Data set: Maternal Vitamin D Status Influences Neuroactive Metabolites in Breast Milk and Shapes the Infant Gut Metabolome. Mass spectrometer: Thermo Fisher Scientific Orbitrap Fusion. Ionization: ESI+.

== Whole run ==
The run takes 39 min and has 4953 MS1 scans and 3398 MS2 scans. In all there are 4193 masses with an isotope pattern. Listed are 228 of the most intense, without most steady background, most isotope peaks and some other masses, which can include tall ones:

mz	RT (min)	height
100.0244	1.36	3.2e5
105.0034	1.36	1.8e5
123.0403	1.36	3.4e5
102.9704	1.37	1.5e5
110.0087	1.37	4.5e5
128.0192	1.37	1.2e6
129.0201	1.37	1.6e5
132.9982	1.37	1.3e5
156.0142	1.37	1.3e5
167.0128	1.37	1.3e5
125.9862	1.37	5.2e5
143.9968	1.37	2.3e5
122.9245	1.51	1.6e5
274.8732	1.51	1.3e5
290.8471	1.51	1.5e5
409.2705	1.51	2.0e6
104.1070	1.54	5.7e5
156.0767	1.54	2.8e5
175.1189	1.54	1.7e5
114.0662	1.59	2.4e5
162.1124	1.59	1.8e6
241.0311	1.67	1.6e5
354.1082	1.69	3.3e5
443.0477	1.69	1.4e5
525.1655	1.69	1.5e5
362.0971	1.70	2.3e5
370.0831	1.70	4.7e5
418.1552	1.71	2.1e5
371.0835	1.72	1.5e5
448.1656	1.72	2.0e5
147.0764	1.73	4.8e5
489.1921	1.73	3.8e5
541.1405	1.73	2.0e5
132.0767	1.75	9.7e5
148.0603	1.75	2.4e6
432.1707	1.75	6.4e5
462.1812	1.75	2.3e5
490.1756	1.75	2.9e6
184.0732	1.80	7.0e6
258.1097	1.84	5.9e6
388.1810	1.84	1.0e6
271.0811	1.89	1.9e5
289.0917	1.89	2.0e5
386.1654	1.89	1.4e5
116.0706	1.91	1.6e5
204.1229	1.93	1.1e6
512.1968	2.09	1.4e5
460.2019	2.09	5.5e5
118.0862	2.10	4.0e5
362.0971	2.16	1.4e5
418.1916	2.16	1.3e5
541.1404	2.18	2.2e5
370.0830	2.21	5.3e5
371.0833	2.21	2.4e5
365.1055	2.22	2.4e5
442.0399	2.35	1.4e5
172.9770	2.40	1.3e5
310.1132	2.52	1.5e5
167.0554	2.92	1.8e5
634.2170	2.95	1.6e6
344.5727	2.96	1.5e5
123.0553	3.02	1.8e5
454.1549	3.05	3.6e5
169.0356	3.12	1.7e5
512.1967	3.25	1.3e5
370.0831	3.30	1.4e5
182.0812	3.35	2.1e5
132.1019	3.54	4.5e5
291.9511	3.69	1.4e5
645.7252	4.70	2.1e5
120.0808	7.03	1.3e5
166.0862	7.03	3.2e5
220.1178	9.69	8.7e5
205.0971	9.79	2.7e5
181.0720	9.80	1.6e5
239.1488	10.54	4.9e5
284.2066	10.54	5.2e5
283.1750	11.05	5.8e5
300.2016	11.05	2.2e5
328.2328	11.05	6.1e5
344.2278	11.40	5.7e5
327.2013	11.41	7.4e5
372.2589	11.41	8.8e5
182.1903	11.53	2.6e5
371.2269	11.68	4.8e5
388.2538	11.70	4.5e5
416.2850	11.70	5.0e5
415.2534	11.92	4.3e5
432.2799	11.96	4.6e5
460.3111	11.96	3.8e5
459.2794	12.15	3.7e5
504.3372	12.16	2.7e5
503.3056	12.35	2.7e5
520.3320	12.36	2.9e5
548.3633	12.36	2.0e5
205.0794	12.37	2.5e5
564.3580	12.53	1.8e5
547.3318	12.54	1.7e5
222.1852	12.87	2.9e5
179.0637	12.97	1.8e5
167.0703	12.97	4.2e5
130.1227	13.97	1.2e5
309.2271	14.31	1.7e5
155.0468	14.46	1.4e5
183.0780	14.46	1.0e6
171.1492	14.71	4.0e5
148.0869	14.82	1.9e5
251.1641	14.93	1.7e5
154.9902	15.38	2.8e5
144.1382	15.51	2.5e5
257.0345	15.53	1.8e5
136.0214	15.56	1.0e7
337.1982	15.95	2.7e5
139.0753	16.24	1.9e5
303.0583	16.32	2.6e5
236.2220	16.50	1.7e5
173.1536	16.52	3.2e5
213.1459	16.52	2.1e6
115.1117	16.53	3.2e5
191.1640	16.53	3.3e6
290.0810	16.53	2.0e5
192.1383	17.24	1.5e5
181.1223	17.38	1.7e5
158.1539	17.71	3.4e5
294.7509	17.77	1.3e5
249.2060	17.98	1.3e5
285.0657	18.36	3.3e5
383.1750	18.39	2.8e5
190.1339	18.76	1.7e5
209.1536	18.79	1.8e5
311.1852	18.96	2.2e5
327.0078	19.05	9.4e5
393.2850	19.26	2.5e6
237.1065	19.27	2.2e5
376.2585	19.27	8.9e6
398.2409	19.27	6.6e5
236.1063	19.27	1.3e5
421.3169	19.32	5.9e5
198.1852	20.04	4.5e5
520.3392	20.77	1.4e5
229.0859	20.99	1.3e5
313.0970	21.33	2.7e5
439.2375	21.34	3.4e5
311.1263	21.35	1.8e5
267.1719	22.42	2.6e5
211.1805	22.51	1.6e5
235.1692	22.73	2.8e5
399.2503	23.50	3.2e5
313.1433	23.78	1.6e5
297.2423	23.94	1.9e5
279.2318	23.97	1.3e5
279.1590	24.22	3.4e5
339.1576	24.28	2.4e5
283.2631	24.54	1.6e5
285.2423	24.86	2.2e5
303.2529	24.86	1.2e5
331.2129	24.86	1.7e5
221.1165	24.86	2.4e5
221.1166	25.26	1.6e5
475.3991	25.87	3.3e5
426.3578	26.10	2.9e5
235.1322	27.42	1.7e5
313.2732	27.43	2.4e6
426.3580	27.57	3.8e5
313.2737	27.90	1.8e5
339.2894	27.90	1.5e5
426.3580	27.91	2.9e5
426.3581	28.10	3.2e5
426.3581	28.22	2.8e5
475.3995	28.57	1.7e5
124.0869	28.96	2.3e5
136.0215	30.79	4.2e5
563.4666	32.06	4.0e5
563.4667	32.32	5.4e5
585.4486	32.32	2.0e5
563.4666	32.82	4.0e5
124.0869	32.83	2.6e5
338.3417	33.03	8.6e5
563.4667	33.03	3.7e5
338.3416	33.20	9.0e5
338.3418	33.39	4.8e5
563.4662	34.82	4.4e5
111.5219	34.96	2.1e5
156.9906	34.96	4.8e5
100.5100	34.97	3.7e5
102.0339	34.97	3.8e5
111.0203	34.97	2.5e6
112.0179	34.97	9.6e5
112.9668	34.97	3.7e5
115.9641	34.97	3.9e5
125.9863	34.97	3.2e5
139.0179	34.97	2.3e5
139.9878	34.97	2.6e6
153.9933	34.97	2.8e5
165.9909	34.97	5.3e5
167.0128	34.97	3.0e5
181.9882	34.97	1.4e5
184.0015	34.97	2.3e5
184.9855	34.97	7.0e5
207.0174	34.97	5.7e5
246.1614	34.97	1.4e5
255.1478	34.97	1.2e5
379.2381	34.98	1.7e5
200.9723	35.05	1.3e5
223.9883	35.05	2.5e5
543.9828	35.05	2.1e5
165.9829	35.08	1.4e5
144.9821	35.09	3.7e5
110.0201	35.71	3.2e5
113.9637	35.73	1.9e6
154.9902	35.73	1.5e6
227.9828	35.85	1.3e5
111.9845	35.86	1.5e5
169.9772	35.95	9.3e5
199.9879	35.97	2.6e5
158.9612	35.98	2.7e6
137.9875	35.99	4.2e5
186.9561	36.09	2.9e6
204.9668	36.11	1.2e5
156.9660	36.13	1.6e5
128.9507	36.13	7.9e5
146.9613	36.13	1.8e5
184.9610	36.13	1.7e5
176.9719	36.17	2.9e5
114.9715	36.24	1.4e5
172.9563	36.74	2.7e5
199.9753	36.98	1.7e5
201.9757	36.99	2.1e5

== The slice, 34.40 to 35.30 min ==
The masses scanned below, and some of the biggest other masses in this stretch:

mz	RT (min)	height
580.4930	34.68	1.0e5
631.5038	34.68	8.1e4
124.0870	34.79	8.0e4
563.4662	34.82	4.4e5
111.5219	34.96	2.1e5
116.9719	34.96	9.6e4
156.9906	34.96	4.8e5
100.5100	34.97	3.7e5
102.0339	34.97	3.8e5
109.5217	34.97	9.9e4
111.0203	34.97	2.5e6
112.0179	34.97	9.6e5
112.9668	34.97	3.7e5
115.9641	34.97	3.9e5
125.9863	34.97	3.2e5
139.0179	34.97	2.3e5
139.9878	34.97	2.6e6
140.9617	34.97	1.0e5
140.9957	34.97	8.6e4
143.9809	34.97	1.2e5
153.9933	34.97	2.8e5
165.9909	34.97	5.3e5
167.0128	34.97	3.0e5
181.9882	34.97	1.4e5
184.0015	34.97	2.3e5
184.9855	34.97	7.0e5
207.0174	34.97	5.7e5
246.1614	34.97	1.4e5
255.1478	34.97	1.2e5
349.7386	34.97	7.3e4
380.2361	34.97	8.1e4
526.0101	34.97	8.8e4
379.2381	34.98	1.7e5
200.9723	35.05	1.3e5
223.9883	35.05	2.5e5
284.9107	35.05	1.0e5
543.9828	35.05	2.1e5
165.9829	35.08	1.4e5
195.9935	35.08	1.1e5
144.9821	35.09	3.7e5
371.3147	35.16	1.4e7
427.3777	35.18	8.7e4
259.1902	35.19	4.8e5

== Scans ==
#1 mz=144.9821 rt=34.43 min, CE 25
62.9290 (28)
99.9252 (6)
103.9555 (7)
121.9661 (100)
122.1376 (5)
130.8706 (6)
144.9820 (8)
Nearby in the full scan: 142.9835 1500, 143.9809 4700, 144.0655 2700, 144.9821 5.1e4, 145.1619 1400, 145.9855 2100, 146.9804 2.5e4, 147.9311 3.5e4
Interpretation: Reads as inorganic or metal-containing ion. Confidence 0.80.

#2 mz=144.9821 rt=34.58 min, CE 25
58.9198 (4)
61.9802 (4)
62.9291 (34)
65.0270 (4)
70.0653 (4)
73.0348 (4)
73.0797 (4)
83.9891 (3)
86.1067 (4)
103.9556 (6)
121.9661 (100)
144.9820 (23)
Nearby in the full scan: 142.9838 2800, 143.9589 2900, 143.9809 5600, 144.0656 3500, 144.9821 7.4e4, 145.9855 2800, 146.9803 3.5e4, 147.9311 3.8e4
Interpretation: Reads as inorganic or metal-containing ion. Confidence 0.80.

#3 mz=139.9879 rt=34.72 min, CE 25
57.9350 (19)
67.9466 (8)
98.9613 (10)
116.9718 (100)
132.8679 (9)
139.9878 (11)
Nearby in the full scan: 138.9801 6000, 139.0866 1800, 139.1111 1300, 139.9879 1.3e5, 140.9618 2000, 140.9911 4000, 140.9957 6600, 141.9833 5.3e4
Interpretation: Reads as inorganic or metal-containing ion. Confidence 0.80.

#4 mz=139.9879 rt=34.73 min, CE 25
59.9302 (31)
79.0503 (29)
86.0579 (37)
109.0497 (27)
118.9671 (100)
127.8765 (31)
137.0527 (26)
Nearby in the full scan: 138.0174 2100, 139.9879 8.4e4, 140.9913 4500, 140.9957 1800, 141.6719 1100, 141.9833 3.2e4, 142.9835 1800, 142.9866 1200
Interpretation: Reads as inorganic or metal-containing ion. This scan alone may not settle the call. Confidence 0.78.

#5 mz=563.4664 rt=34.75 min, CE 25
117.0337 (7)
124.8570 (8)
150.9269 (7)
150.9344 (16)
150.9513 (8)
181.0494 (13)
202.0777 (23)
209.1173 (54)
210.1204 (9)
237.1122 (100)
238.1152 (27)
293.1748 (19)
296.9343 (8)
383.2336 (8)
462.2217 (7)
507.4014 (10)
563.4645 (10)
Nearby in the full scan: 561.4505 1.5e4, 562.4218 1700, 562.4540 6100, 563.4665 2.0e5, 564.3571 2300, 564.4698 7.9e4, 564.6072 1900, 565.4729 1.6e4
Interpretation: Tentative composition C35H63O5+. Confidence 0.52.
Peak formulas, by exact mass: 563.4645 precursor | 293.1748 C17H25O4+ | 237.1122 C13H17O4+ | 209.1173 C12H17O3+ | 181.0494 C9H9O4+ | 117.0337 C8H5O+

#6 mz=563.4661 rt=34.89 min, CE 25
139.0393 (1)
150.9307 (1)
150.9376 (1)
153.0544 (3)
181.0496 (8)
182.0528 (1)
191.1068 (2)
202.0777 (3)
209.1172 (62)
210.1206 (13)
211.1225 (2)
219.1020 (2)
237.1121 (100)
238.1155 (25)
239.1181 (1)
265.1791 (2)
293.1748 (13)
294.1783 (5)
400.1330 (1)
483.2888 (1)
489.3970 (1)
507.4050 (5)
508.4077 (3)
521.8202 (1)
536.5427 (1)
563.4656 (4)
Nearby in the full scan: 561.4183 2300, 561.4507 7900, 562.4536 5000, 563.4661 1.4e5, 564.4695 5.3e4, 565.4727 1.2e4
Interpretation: Tentative composition C35H63O5+. This spectrum alone may not be enough to confirm it. Confidence 0.70.
Peak formulas, by exact mass: 563.4656 precursor | 507.4050 C31H55O5+ (loss of C4H8) | 293.1748 C17H25O4+ | 237.1121 C13H17O4+ | 209.1172 C12H17O3+ | 181.0496 C9H9O4+

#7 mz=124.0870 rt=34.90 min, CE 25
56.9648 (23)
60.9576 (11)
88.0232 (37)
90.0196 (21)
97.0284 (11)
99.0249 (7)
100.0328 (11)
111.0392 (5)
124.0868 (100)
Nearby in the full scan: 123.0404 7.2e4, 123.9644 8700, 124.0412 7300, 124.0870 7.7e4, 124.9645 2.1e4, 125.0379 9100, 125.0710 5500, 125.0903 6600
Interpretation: Tentative composition C6H10N3+. This scan alone may not settle the call. Much of the strong signal is not assigned to this ion.

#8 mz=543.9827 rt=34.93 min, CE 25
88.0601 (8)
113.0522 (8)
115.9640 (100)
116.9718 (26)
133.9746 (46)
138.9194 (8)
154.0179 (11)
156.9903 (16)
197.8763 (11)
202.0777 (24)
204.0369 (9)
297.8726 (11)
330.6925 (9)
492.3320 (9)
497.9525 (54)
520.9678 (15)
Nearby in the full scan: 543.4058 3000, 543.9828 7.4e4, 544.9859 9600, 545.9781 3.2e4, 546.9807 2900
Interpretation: Reads as inorganic or metal-containing ion. Confidence 0.80.

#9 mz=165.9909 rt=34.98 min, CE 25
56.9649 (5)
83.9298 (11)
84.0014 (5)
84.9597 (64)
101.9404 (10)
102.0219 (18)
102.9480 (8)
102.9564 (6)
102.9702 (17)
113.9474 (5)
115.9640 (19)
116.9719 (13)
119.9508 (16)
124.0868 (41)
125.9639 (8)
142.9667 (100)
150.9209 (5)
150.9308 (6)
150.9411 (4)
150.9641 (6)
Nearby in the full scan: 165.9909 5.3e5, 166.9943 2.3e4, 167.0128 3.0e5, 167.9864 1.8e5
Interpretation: Reads as inorganic or metal-containing ion. Confidence 0.80.

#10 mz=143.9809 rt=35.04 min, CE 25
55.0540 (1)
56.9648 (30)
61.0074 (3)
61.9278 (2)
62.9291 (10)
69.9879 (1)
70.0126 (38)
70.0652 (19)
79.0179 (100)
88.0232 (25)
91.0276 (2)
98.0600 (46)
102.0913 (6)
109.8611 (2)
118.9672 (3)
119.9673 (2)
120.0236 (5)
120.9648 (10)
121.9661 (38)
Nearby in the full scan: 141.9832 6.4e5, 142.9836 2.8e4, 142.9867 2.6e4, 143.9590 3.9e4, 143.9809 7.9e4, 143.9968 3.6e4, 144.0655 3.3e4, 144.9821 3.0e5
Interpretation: Not annotated. The spectrum may be mixed.

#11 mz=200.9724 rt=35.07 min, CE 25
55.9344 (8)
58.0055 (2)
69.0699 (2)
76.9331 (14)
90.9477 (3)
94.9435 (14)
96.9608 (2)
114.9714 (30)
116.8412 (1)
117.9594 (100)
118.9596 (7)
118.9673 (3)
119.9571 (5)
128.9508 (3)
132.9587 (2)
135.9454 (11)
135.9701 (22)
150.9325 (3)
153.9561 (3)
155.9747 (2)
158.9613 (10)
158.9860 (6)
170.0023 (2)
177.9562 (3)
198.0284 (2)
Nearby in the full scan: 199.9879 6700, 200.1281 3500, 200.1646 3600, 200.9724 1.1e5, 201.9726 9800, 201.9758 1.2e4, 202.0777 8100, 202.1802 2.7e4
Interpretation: Reads as inorganic or metal-containing ion. Confidence 0.80.

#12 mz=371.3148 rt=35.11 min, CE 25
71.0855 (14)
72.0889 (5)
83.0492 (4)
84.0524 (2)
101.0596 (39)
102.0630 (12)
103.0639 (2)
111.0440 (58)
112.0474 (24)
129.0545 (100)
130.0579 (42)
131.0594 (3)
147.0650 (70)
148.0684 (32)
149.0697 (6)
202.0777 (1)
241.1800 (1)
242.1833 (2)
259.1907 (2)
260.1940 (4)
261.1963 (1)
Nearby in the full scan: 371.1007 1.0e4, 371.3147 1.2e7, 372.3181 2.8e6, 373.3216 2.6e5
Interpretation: Likely Di(2-ethylhexyl) adipate, CCCCC(CC)COC(=O)CCCCC(=O)OCC(CC)CCCC or a close isomer (C22H42O4, [M+H]+). Confidence 0.87. Likely class: Fatty Acyls.
Possible structures for C22H42O4 [M+H]+ (probability): Di(2-ethylhexyl) adipate, CCCCC(CC)COC(=O)CCCCC(=O)OCC(CC)CCCC (0.44) | other (0.56)
Peak formulas, by exact mass: 147.0650 C6H11O4+ | 129.0545 C6H9O3+ | 111.0440 C6H7O2+ | 101.0596 C5H9O2+ | 71.0855 C5H11+

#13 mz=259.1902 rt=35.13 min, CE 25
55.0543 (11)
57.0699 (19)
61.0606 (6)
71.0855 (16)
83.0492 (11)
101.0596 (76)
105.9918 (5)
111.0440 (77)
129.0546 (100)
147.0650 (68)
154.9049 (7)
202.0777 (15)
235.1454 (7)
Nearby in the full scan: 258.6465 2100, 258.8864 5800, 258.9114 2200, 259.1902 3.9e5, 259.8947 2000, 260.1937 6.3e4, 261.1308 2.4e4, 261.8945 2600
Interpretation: Likely Mono(2-ethylhexyl) adipate, CCCCC(CC)COC(=O)CCCCC(=O)O or a close isomer (C14H26O4, [M+H]+). Confidence 0.83. Likely class: Fatty Acyls.
Possible structures for C14H26O4 [M+H]+ (probability): Mono(2-ethylhexyl) adipate, CCCCC(CC)COC(=O)CCCCC(=O)O (0.20) | Diisobutyl adipate, CC(C)COC(=O)CCCCC(=O)OCC(C)C (0.04) | other (0.76)
Peak formulas, by exact mass: 147.0650 C6H11O4+ (loss of C8H16) | 129.0546 C6H9O3+ (loss of C8H18O) | 111.0440 C6H7O2+ | 101.0596 C5H9O2+ (loss of C9H18O2) | 83.0492 C5H7O+ (loss of C9H20O3) | 71.0855 C5H11+ (loss of C9H16O4) | 57.0699 C4H9+ | 55.0543 C4H7+

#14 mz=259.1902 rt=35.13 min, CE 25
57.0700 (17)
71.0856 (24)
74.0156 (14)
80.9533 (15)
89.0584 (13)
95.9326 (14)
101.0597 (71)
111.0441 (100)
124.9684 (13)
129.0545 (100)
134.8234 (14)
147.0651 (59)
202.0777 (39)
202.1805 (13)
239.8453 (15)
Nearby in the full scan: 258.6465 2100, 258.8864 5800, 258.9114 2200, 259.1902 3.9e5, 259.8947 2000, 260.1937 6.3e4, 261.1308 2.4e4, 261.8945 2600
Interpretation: Likely Mono(2-ethylhexyl) adipate, CCCCC(CC)COC(=O)CCCCC(=O)O or a close isomer (C14H26O4, [M+H]+). Confidence 0.79. Likely class: Fatty Acyls.
Possible structures for C14H26O4 [M+H]+ (probability): Mono(2-ethylhexyl) adipate, CCCCC(CC)COC(=O)CCCCC(=O)O (0.19) | Diisobutyl adipate, CC(C)COC(=O)CCCCC(=O)OCC(C)C (0.04) | other (0.77)
Peak formulas, by exact mass: 147.0651 C6H11O4+ (loss of C8H16) | 129.0545 C6H9O3+ (loss of C8H18O) | 111.0441 C6H7O2+ | 101.0597 C5H9O2+ (loss of C9H18O2) | 71.0856 C5H11+ (loss of C9H16O4) | 57.0700 C4H9+

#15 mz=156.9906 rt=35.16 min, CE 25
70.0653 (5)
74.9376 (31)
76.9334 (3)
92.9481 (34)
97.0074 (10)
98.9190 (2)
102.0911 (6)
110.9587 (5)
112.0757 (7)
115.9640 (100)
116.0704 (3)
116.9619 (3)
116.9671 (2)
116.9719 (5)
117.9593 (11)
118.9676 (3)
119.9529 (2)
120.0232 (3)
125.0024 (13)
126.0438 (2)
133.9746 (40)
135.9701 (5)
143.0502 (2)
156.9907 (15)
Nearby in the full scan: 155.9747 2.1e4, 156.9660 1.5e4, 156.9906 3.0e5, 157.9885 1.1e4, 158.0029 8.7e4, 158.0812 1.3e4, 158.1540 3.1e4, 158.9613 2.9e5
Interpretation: Reads as inorganic or metal-containing ion. Confidence 0.80.

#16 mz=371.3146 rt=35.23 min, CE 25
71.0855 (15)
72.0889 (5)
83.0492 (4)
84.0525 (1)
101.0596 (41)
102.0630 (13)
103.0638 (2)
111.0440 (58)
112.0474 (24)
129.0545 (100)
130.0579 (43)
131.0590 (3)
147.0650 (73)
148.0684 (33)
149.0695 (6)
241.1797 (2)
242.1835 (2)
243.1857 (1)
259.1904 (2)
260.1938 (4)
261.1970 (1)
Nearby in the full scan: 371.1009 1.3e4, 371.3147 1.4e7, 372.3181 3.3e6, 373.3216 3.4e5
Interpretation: Likely Di(2-ethylhexyl) adipate, CCCCC(CC)COC(=O)CCCCC(=O)OCC(CC)CCCC or a close isomer (C22H42O4, [M+H]+). Confidence 0.87. Likely class: Fatty Acyls.
Possible structures for C22H42O4 [M+H]+ (probability): Di(2-ethylhexyl) adipate, CCCCC(CC)COC(=O)CCCCC(=O)OCC(CC)CCCC (0.44) | other (0.56)
Peak formulas, by exact mass: 147.0650 C6H11O4+ | 129.0545 C6H9O3+ | 111.0440 C6H7O2+ | 101.0596 C5H9O2+ | 83.0492 C5H7O+ | 71.0855 C5H11+

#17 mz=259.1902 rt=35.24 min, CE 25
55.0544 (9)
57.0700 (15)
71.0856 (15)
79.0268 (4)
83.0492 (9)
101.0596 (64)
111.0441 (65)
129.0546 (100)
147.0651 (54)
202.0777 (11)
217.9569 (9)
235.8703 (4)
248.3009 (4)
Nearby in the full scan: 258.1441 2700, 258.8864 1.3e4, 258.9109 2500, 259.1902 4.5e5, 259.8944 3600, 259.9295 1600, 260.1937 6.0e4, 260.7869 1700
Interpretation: Likely Mono(2-ethylhexyl) adipate, CCCCC(CC)COC(=O)CCCCC(=O)O or a close isomer (C14H26O4, [M+H]+). Confidence 0.83. Likely class: Fatty Acyls.
Possible structures for C14H26O4 [M+H]+ (probability): Mono(2-ethylhexyl) adipate, CCCCC(CC)COC(=O)CCCCC(=O)O (0.20) | Diisobutyl adipate, CC(C)COC(=O)CCCCC(=O)OCC(C)C (0.04) | other (0.76)
Peak formulas, by exact mass: 147.0651 C6H11O4+ (loss of C8H16) | 129.0546 C6H9O3+ (loss of C8H18O) | 111.0441 C6H7O2+ | 101.0596 C5H9O2+ (loss of C9H18O2) | 83.0492 C5H7O+ (loss of C9H20O3) | 71.0856 C5H11+ (loss of C9H16O4) | 57.0700 C4H9+ | 55.0544 C4H7+

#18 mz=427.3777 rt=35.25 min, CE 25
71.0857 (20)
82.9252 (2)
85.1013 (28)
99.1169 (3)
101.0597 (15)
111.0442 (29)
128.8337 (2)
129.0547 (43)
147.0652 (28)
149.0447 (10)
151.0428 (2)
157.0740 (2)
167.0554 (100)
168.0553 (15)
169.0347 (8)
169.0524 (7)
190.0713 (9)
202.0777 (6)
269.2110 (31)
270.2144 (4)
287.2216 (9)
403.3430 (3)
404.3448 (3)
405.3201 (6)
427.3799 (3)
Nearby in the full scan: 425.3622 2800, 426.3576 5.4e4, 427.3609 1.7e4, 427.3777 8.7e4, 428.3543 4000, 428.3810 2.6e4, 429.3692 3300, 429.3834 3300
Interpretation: Ion C26H51O4+, likely [M+H]+ of C26H50O4; structure open. Confidence 0.98. Likely class: Fatty Acyls.
Possible structures for C26H50O4 [M+H]+ (probability): bis(8-methylnonyl) hexanedioate, CC(C)CCCCCCCOC(=O)CCCCC(=O)OCCCCCCCC(C)C (0.13) | didecyl hexanedioate, CCCCCCCCCCOC(=O)CCCCC(=O)OCCCCCCCCCC (0.05) | CC(C)CCCC(C)CCOC(=O)CCCCC(=O)OCCC(C)CCCC(C)C (in silico) (0.04) | bis(5-methyl-2-propan-2-ylhexyl) hexanedioate, CC(C)CCC(COC(=O)CCCCC(=O)OCC(CCC(C)C)C(C)C)C(C)C (0.04) | bis(2-ethyloctyl) hexanedioate, CCCCCCC(CC)COC(=O)CCCCC(=O)OCC(CC)CCCCCC (0.04) | other (0.70)
Peak formulas, by exact mass: 427.3799 precursor | 287.2216 C16H31O4+ (loss of C10H20) | 269.2110 C16H29O3+ (loss of C10H22O) | 147.0652 C6H11O4+ | 129.0547 C6H9O3+ | 111.0442 C6H7O2+ | 101.0597 C5H9O2+ | 85.1013 C6H13+ | 71.0857 C5H11+

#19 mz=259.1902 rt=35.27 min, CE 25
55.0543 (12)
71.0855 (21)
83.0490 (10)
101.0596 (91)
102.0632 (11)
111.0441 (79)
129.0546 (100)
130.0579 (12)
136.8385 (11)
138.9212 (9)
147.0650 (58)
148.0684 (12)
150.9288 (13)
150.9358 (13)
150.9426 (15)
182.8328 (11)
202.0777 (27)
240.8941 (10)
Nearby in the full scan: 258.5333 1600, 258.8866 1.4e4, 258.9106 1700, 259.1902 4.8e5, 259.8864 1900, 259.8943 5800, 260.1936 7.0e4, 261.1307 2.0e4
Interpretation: Likely Mono(2-ethylhexyl) adipate, CCCCC(CC)COC(=O)CCCCC(=O)O or a close isomer (C14H26O4, [M+H]+). Confidence 0.79. Likely class: Fatty Acyls.
Possible structures for C14H26O4 [M+H]+ (probability): Mono(2-ethylhexyl) adipate, CCCCC(CC)COC(=O)CCCCC(=O)O (0.19) | Diisobutyl adipate, CC(C)COC(=O)CCCCC(=O)OCC(C)C (0.04) | other (0.77)
Peak formulas, by exact mass: 147.0650 C6H11O4+ (loss of C8H16) | 129.0546 C6H9O3+ (loss of C8H18O) | 111.0441 C6H7O2+ | 101.0596 C5H9O2+ (loss of C9H18O2) | 83.0490 C5H7O+ (loss of C9H20O3) | 71.0855 C5H11+ (loss of C9H16O4) | 55.0543 C4H7+

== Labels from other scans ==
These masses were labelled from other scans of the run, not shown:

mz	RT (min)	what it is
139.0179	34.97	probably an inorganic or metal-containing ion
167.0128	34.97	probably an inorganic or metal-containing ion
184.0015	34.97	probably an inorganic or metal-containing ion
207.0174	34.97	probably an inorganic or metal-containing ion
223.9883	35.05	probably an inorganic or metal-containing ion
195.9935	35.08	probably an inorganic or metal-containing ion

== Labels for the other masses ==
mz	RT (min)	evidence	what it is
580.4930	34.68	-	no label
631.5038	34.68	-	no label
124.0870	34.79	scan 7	tentatively C6H10N3+ (the spectrum may be mixed)
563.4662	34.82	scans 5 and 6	tentatively C35H63O5+
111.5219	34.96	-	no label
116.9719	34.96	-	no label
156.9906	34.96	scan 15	probably an inorganic or metal-containing ion
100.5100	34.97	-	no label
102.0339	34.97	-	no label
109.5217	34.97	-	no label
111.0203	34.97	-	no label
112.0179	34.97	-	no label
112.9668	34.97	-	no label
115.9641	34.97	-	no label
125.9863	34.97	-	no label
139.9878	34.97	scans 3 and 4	probably an inorganic or metal-containing ion
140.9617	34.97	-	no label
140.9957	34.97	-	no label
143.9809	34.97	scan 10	no label
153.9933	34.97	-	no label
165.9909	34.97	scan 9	probably an inorganic or metal-containing ion
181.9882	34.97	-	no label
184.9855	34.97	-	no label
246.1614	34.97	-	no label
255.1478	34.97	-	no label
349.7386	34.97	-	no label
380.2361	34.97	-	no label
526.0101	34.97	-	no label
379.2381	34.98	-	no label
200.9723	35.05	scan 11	probably an inorganic or metal-containing ion
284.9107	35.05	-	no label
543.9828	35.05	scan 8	probably an inorganic or metal-containing ion
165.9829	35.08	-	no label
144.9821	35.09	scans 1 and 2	probably an inorganic or metal-containing ion
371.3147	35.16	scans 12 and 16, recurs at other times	likely Di(2-ethylhexyl) adipate or an isomer, C22H42O4 [M+H]+, usually a lab contaminant (perhaps background, or a peak's tail)
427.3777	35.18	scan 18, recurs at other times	probably C26H50O4 [M+H]+ (perhaps background, or a peak's tail)
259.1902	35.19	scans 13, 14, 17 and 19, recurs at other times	likely Mono(2-ethylhexyl) adipate or an isomer, C14H26O4 [M+H]+, usually a lab contaminant (perhaps background, or a peak's tail)